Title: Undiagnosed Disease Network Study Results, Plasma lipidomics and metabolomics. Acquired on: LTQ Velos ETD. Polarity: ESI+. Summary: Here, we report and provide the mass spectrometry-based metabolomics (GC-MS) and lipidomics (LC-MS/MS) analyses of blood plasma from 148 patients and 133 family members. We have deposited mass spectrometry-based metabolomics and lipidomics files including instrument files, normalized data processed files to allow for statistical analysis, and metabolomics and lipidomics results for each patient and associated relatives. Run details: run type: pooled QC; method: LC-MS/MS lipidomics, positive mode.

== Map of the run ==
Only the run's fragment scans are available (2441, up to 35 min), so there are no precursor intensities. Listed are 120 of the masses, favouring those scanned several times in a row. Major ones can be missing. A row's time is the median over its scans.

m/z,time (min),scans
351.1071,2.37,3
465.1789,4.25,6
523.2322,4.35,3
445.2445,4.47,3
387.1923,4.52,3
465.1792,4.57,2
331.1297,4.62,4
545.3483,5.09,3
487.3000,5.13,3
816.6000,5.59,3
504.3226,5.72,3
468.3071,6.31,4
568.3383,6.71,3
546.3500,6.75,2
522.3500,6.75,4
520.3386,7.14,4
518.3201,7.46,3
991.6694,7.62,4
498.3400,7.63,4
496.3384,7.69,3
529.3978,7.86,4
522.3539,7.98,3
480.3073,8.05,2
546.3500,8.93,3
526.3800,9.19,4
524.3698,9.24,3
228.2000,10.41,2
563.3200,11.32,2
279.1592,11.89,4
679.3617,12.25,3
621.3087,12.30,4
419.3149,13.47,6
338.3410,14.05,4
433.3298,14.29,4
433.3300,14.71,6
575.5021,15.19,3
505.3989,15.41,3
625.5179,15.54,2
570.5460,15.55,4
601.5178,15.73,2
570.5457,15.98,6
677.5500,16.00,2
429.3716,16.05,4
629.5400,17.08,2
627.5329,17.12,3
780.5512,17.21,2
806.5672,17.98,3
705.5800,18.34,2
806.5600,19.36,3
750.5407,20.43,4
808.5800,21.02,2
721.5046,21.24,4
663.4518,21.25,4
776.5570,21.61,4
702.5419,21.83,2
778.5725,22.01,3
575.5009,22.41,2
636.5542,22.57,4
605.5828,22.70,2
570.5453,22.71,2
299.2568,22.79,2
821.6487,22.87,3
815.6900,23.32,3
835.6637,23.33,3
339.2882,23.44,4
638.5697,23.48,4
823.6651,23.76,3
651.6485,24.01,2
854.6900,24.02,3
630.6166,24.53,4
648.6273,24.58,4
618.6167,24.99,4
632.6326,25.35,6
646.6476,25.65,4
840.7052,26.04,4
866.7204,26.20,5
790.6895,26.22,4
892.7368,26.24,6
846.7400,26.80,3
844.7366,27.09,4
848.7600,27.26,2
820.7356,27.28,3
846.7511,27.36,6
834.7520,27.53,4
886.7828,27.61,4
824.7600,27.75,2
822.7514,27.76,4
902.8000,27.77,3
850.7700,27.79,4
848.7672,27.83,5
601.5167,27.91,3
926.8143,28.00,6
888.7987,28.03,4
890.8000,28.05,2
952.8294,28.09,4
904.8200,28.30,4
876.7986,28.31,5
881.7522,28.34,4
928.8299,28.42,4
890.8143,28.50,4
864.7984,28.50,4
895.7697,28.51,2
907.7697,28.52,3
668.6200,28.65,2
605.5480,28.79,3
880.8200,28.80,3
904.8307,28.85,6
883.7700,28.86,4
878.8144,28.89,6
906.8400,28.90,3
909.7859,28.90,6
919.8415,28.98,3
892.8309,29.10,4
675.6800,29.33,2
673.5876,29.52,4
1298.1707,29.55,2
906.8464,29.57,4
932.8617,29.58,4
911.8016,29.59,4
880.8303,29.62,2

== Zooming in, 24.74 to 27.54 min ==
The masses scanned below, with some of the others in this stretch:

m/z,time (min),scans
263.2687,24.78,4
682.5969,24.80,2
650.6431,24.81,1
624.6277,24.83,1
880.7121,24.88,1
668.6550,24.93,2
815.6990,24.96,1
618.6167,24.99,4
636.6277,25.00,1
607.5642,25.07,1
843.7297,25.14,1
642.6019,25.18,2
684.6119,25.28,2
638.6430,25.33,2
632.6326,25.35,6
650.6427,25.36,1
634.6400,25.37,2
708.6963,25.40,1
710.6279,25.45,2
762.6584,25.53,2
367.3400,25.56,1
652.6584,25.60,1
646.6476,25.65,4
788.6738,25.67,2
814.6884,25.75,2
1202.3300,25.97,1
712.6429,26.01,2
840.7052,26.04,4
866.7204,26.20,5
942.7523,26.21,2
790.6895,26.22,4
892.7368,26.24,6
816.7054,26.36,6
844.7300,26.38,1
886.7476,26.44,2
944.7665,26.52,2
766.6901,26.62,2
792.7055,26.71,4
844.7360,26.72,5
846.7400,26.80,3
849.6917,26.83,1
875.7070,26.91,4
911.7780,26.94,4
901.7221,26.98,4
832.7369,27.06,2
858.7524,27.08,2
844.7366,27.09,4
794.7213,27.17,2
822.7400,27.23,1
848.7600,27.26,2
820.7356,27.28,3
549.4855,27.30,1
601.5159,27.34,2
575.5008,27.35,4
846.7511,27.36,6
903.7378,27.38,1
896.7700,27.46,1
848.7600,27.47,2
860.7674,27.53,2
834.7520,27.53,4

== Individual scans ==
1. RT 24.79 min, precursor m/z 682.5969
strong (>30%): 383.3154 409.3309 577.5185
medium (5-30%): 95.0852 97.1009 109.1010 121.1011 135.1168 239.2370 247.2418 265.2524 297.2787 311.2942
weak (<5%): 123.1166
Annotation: C41H80NO6+; most likely C41H76O6 as [M+NH4]+. No structure assigned. Likely class: Glycerolipids.
Annotated peaks: 577.5185: C37H69O4+; 409.3309: C25H45O4+; 383.3154: C23H43O4+; 311.2942: C20H39O2+; 297.2787: C19H37O2+; 265.2524: C18H33O+; 247.2418: C18H31+; 239.2370: C16H31O+; 135.1168: C10H15+; 123.1166: C9H15+; 121.1011: C9H13+; 109.1010: C8H13+; 97.1009: C7H13+; 95.0852: C7H11+

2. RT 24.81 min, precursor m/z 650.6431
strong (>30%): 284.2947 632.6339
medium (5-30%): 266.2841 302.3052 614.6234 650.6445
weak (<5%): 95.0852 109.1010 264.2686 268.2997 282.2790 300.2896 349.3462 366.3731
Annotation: A weak lead: Cer 42:1;O2, C42H83NO3, [M+H]+.
Annotated peaks: 650.6445: C42H84NO3+ precursor; 632.6339: C42H82NO2+ (H2O lost); 614.6234: C42H80NO+ (2 H2O lost); 302.3052: C18H40NO2+; 300.2896: C18H38NO2+; 284.2947: C18H38NO+; 266.2841: C18H36N+

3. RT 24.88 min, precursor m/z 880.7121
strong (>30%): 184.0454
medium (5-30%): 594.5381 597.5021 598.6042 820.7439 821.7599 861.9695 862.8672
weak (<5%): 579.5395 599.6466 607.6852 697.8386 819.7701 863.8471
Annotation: Best ion formula, uncertain: C52H99NO7P+. A better scan would help confirm this.

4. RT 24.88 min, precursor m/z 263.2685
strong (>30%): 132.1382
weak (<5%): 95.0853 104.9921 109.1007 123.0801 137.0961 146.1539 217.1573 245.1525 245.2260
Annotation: Best ion formula, uncertain: C14H35N2O2+.
Annotated peaks: 132.1382: C7H18NO+

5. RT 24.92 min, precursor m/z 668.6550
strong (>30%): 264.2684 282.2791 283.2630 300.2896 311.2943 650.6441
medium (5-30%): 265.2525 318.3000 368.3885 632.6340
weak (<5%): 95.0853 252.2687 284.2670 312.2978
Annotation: Likely the lipid Cer 42:0;O3 (C42H85NO4, [M+H]+).
Annotated peaks: 650.6441: C42H84NO3+ (H2O lost); 632.6340: C42H82NO2+ (2 H2O lost); 368.3885: C24H50NO+; 318.3000: C18H40NO3+; 311.2943: C20H39O2+; 300.2896: C18H38NO2+; 283.2630: C18H35O2+; 282.2791: C18H36NO+; 265.2525: C18H33O+; 264.2684: C18H34N+; 252.2687: C17H34N+

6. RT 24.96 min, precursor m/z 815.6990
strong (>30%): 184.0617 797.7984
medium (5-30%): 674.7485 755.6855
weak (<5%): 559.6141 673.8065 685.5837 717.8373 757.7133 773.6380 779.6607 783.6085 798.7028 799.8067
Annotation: Best ion formula, uncertain: C47H96N2O6P+.

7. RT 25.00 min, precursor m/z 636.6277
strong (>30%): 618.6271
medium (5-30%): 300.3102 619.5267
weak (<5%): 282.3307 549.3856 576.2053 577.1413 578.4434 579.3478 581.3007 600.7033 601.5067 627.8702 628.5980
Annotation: The ion is C41H82NO3+. A better scan would help confirm this. Much of the strong signal is not assigned to this ion.

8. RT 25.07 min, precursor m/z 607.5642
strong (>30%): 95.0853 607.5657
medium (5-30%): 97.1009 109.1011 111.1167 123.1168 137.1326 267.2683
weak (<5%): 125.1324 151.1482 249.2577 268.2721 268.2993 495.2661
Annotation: The ion is C39H75O4+. Likely class: Glycerolipids.
Annotated peaks: 607.5657: C39H75O4+ precursor; 267.2683: C18H35O+; 249.2577: C18H33+; 151.1482: C11H19+; 137.1326: C10H17+; 125.1324: C9H17+; 123.1168: C9H15+; 111.1167: C8H15+; 109.1011: C8H13+; 97.1009: C7H13+; 95.0853: C7H11+

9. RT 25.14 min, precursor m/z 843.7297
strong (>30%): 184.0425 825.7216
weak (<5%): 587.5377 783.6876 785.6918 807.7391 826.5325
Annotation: Likely the lipid SM 44:1;O2 (C49H99N2O6P, [M+H]+). A better scan would help confirm this.
Annotated peaks: 825.7216: C49H98N2O5P+ (H2O lost)

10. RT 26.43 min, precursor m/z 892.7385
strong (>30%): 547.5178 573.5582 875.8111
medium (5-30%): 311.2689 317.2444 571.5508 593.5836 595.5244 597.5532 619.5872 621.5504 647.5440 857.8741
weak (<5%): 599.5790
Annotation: The ion is C57H98NO6+. A better scan would help confirm this.

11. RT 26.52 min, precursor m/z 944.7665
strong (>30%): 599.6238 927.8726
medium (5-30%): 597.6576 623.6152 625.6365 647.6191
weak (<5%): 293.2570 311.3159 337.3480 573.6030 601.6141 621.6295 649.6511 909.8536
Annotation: The ion is C61H102NO6+. A better scan would help confirm this.

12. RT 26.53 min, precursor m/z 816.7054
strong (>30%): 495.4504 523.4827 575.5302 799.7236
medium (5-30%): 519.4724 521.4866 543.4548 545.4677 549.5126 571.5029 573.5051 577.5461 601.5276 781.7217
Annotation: Best ion formula, uncertain: C51H94NO6+. A better scan would help confirm this.

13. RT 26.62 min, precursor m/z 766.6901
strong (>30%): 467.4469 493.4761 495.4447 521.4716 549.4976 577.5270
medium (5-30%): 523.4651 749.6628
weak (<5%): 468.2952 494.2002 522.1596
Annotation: Best ion formula, uncertain: C47H92NO6+. A better scan would help confirm this.

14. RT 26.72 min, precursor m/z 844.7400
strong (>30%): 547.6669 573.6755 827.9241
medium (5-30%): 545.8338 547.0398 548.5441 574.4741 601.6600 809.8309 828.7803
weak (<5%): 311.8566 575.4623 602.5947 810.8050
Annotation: Best ion formula, uncertain: C53H98NO6+. A better scan would help confirm this.

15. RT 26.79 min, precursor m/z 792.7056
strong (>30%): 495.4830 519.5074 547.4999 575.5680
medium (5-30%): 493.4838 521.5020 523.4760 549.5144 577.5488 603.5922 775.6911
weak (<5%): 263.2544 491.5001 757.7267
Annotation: Best ion formula, uncertain: C49H94NO6+.

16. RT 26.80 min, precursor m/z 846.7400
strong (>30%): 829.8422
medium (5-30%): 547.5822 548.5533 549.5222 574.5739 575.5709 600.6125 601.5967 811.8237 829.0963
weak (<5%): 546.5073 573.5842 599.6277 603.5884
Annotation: Best ion formula, uncertain: C53H98NO6+. What was isolated is the M+2 isotope of that ion.

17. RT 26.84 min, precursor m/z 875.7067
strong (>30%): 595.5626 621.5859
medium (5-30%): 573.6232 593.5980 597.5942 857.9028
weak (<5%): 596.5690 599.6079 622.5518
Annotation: Best ion formula, uncertain: C55H96NaO6+.
Annotated peaks: 599.6079: C40H80NaO+; 595.5626: C38H75O4+

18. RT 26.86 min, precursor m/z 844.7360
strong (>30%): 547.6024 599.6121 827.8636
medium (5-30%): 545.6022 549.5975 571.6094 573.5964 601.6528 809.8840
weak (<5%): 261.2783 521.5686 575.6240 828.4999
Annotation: Best ion formula, uncertain: C53H98NO6+.
Annotated peaks: 599.6121: C42H79O+; 573.5964: C40H77O+; 549.5975: C38H77O+; 545.6022: C39H77+

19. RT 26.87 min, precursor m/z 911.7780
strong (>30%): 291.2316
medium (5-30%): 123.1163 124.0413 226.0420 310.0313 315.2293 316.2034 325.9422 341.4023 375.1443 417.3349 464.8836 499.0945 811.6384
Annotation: Best ion formula, uncertain: C57H103N2O6+. This ion alone may not settle the call.

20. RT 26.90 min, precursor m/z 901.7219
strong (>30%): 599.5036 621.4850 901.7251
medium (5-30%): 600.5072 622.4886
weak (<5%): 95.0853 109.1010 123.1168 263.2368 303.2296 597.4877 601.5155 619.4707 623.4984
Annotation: Best ion formula, uncertain: C57H98NaO6+.
Annotated peaks: 901.7251: C57H98NaO6+ precursor; 623.4984: C39H68NaO4+; 601.5155: C37H70NaO4+; 599.5036: C39H67O4+; 597.4877: C39H65O4+; 303.2296: C18H32NaO2+; 263.2368: C18H31O+; 123.1168: C9H15+; 109.1010: C8H13+; 95.0853: C7H11+

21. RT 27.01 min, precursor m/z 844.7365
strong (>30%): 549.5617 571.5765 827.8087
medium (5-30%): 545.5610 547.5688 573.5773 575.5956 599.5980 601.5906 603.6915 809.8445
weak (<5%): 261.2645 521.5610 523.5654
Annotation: Best ion formula, uncertain: C53H98NO6+. A better scan would help confirm this.

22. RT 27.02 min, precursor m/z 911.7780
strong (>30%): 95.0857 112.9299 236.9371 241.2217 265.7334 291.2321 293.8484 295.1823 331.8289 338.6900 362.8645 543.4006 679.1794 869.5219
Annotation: Best ion formula, uncertain: C57H103N2O6+. This ion alone may not settle the call.

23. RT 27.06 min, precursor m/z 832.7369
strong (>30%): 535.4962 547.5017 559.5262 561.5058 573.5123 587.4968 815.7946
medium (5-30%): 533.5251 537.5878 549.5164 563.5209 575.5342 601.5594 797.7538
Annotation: Best ion formula, uncertain: C52H98NO6+.

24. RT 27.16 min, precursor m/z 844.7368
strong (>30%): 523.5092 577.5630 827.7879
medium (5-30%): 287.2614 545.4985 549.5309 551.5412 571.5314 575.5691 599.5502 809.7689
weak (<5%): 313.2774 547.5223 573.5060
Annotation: Best ion formula, uncertain: C53H98NO6+.
Annotated peaks: 573.5060: C34H69O6+; 571.5314: C38H69NO2+•; 551.5412: C39H69N+•; 523.5092: C34H67O3+

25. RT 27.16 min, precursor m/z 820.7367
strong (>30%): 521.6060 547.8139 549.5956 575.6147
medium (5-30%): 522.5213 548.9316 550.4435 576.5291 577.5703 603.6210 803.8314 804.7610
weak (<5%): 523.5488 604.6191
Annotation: Best ion formula, uncertain: C51H98NO6+.

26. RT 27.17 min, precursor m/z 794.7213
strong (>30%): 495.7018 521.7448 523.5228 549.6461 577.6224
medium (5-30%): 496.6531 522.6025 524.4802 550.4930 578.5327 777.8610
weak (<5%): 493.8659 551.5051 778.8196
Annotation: Best ion formula, uncertain: C49H96NO6+.

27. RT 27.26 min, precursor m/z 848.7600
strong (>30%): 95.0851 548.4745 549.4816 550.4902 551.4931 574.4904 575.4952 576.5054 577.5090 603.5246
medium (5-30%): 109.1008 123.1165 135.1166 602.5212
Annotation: The ion is C53H100NO6+. What was isolated is the M+2 isotope of that ion.

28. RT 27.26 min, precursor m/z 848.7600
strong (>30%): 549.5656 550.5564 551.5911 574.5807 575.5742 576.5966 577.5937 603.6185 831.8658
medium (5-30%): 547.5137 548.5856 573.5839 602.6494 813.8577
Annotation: Best ion formula, uncertain: C53H100NO6+. What was isolated is the M+2 isotope of that ion.

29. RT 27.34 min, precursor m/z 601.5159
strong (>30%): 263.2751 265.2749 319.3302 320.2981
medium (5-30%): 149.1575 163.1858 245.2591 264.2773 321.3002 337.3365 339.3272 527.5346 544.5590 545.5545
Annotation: Best ion formula, uncertain: C39H69O4+. A better scan would help confirm this.

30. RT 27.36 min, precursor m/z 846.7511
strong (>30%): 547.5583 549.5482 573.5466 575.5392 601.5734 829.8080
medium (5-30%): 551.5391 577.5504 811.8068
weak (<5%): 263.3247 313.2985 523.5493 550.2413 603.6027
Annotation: Best ion formula, uncertain: C53H100NO6+.
Annotated peaks: 601.5734: C37H77O5+; 575.5392: C38H71O3+; 551.5391: C36H71O3+

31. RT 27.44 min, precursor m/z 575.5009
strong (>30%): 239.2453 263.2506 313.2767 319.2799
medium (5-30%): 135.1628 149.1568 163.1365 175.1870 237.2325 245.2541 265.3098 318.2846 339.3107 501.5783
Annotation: The ion is C37H67O4+. A better scan would help confirm this.

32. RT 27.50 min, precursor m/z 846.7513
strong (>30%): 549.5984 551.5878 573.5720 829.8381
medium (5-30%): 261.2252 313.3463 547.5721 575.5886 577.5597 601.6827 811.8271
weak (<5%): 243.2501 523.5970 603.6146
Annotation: The ion is C53H100NO6+. A better scan would help confirm this.

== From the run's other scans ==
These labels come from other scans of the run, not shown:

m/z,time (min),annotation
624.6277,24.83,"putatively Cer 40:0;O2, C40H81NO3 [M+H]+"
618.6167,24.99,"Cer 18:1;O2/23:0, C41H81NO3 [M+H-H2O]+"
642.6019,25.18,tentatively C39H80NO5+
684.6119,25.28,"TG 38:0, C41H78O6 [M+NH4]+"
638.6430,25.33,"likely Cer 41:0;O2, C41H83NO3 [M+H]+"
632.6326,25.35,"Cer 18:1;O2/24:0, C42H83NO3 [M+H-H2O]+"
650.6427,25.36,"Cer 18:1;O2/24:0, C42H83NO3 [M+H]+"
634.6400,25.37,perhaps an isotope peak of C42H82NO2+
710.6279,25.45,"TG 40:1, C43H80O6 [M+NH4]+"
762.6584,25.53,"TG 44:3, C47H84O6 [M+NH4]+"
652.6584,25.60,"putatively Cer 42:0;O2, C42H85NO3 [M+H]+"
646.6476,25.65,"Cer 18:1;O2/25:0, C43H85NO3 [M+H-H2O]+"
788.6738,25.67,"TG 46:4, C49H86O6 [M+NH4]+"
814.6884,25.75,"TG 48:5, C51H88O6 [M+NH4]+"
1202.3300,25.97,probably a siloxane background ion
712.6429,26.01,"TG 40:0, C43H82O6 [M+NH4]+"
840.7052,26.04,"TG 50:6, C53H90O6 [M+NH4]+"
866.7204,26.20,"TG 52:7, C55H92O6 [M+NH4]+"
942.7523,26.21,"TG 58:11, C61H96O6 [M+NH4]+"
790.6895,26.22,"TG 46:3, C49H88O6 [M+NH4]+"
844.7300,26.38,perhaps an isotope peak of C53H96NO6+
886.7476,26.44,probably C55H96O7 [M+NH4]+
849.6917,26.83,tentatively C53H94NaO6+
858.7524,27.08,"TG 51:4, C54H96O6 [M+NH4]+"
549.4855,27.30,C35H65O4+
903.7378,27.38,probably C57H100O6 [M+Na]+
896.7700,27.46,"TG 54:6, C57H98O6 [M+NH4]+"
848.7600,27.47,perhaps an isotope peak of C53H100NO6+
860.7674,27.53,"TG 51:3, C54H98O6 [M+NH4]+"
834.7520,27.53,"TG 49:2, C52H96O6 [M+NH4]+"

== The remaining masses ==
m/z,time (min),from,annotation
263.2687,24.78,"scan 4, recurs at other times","tentatively C14H35N2O2+ (perhaps background, or a peak's tail)"
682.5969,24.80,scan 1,probably C41H76O6 [M+NH4]+
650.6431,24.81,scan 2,"tentatively Cer 42:1;O2, C42H83NO3 [M+H]+"
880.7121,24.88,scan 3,tentatively C52H99NO7P+
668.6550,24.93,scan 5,"likely Cer 42:0;O3, C42H85NO4 [M+H]+"
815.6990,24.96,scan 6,tentatively C47H96N2O6P+
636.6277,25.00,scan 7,probably C41H82NO3+ (the spectrum may be mixed)
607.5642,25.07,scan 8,C39H75O4+
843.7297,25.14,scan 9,"likely SM 44:1;O2, C49H99N2O6P [M+H]+"
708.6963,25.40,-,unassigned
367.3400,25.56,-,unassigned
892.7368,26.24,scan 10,probably C57H98NO6+
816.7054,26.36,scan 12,tentatively C51H94NO6+
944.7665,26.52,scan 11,probably C61H102NO6+
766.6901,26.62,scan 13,tentatively C47H92NO6+
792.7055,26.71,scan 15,tentatively C49H94NO6+
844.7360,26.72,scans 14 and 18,tentatively C53H98NO6+
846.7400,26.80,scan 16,perhaps an isotope peak of C53H98NO6+
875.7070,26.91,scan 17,tentatively C55H96NaO6+
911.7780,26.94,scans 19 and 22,tentatively C57H103N2O6+
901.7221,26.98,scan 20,tentatively C57H98NaO6+
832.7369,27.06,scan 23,tentatively C52H98NO6+
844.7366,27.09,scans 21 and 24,tentatively C53H98NO6+
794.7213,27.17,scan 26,tentatively C49H96NO6+
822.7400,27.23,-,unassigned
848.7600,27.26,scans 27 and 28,perhaps an isotope peak of C53H100NO6+
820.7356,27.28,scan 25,tentatively C51H98NO6+
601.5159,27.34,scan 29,tentatively C39H69O4+
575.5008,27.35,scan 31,probably C37H67O4+
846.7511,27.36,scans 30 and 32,tentatively C53H100NO6+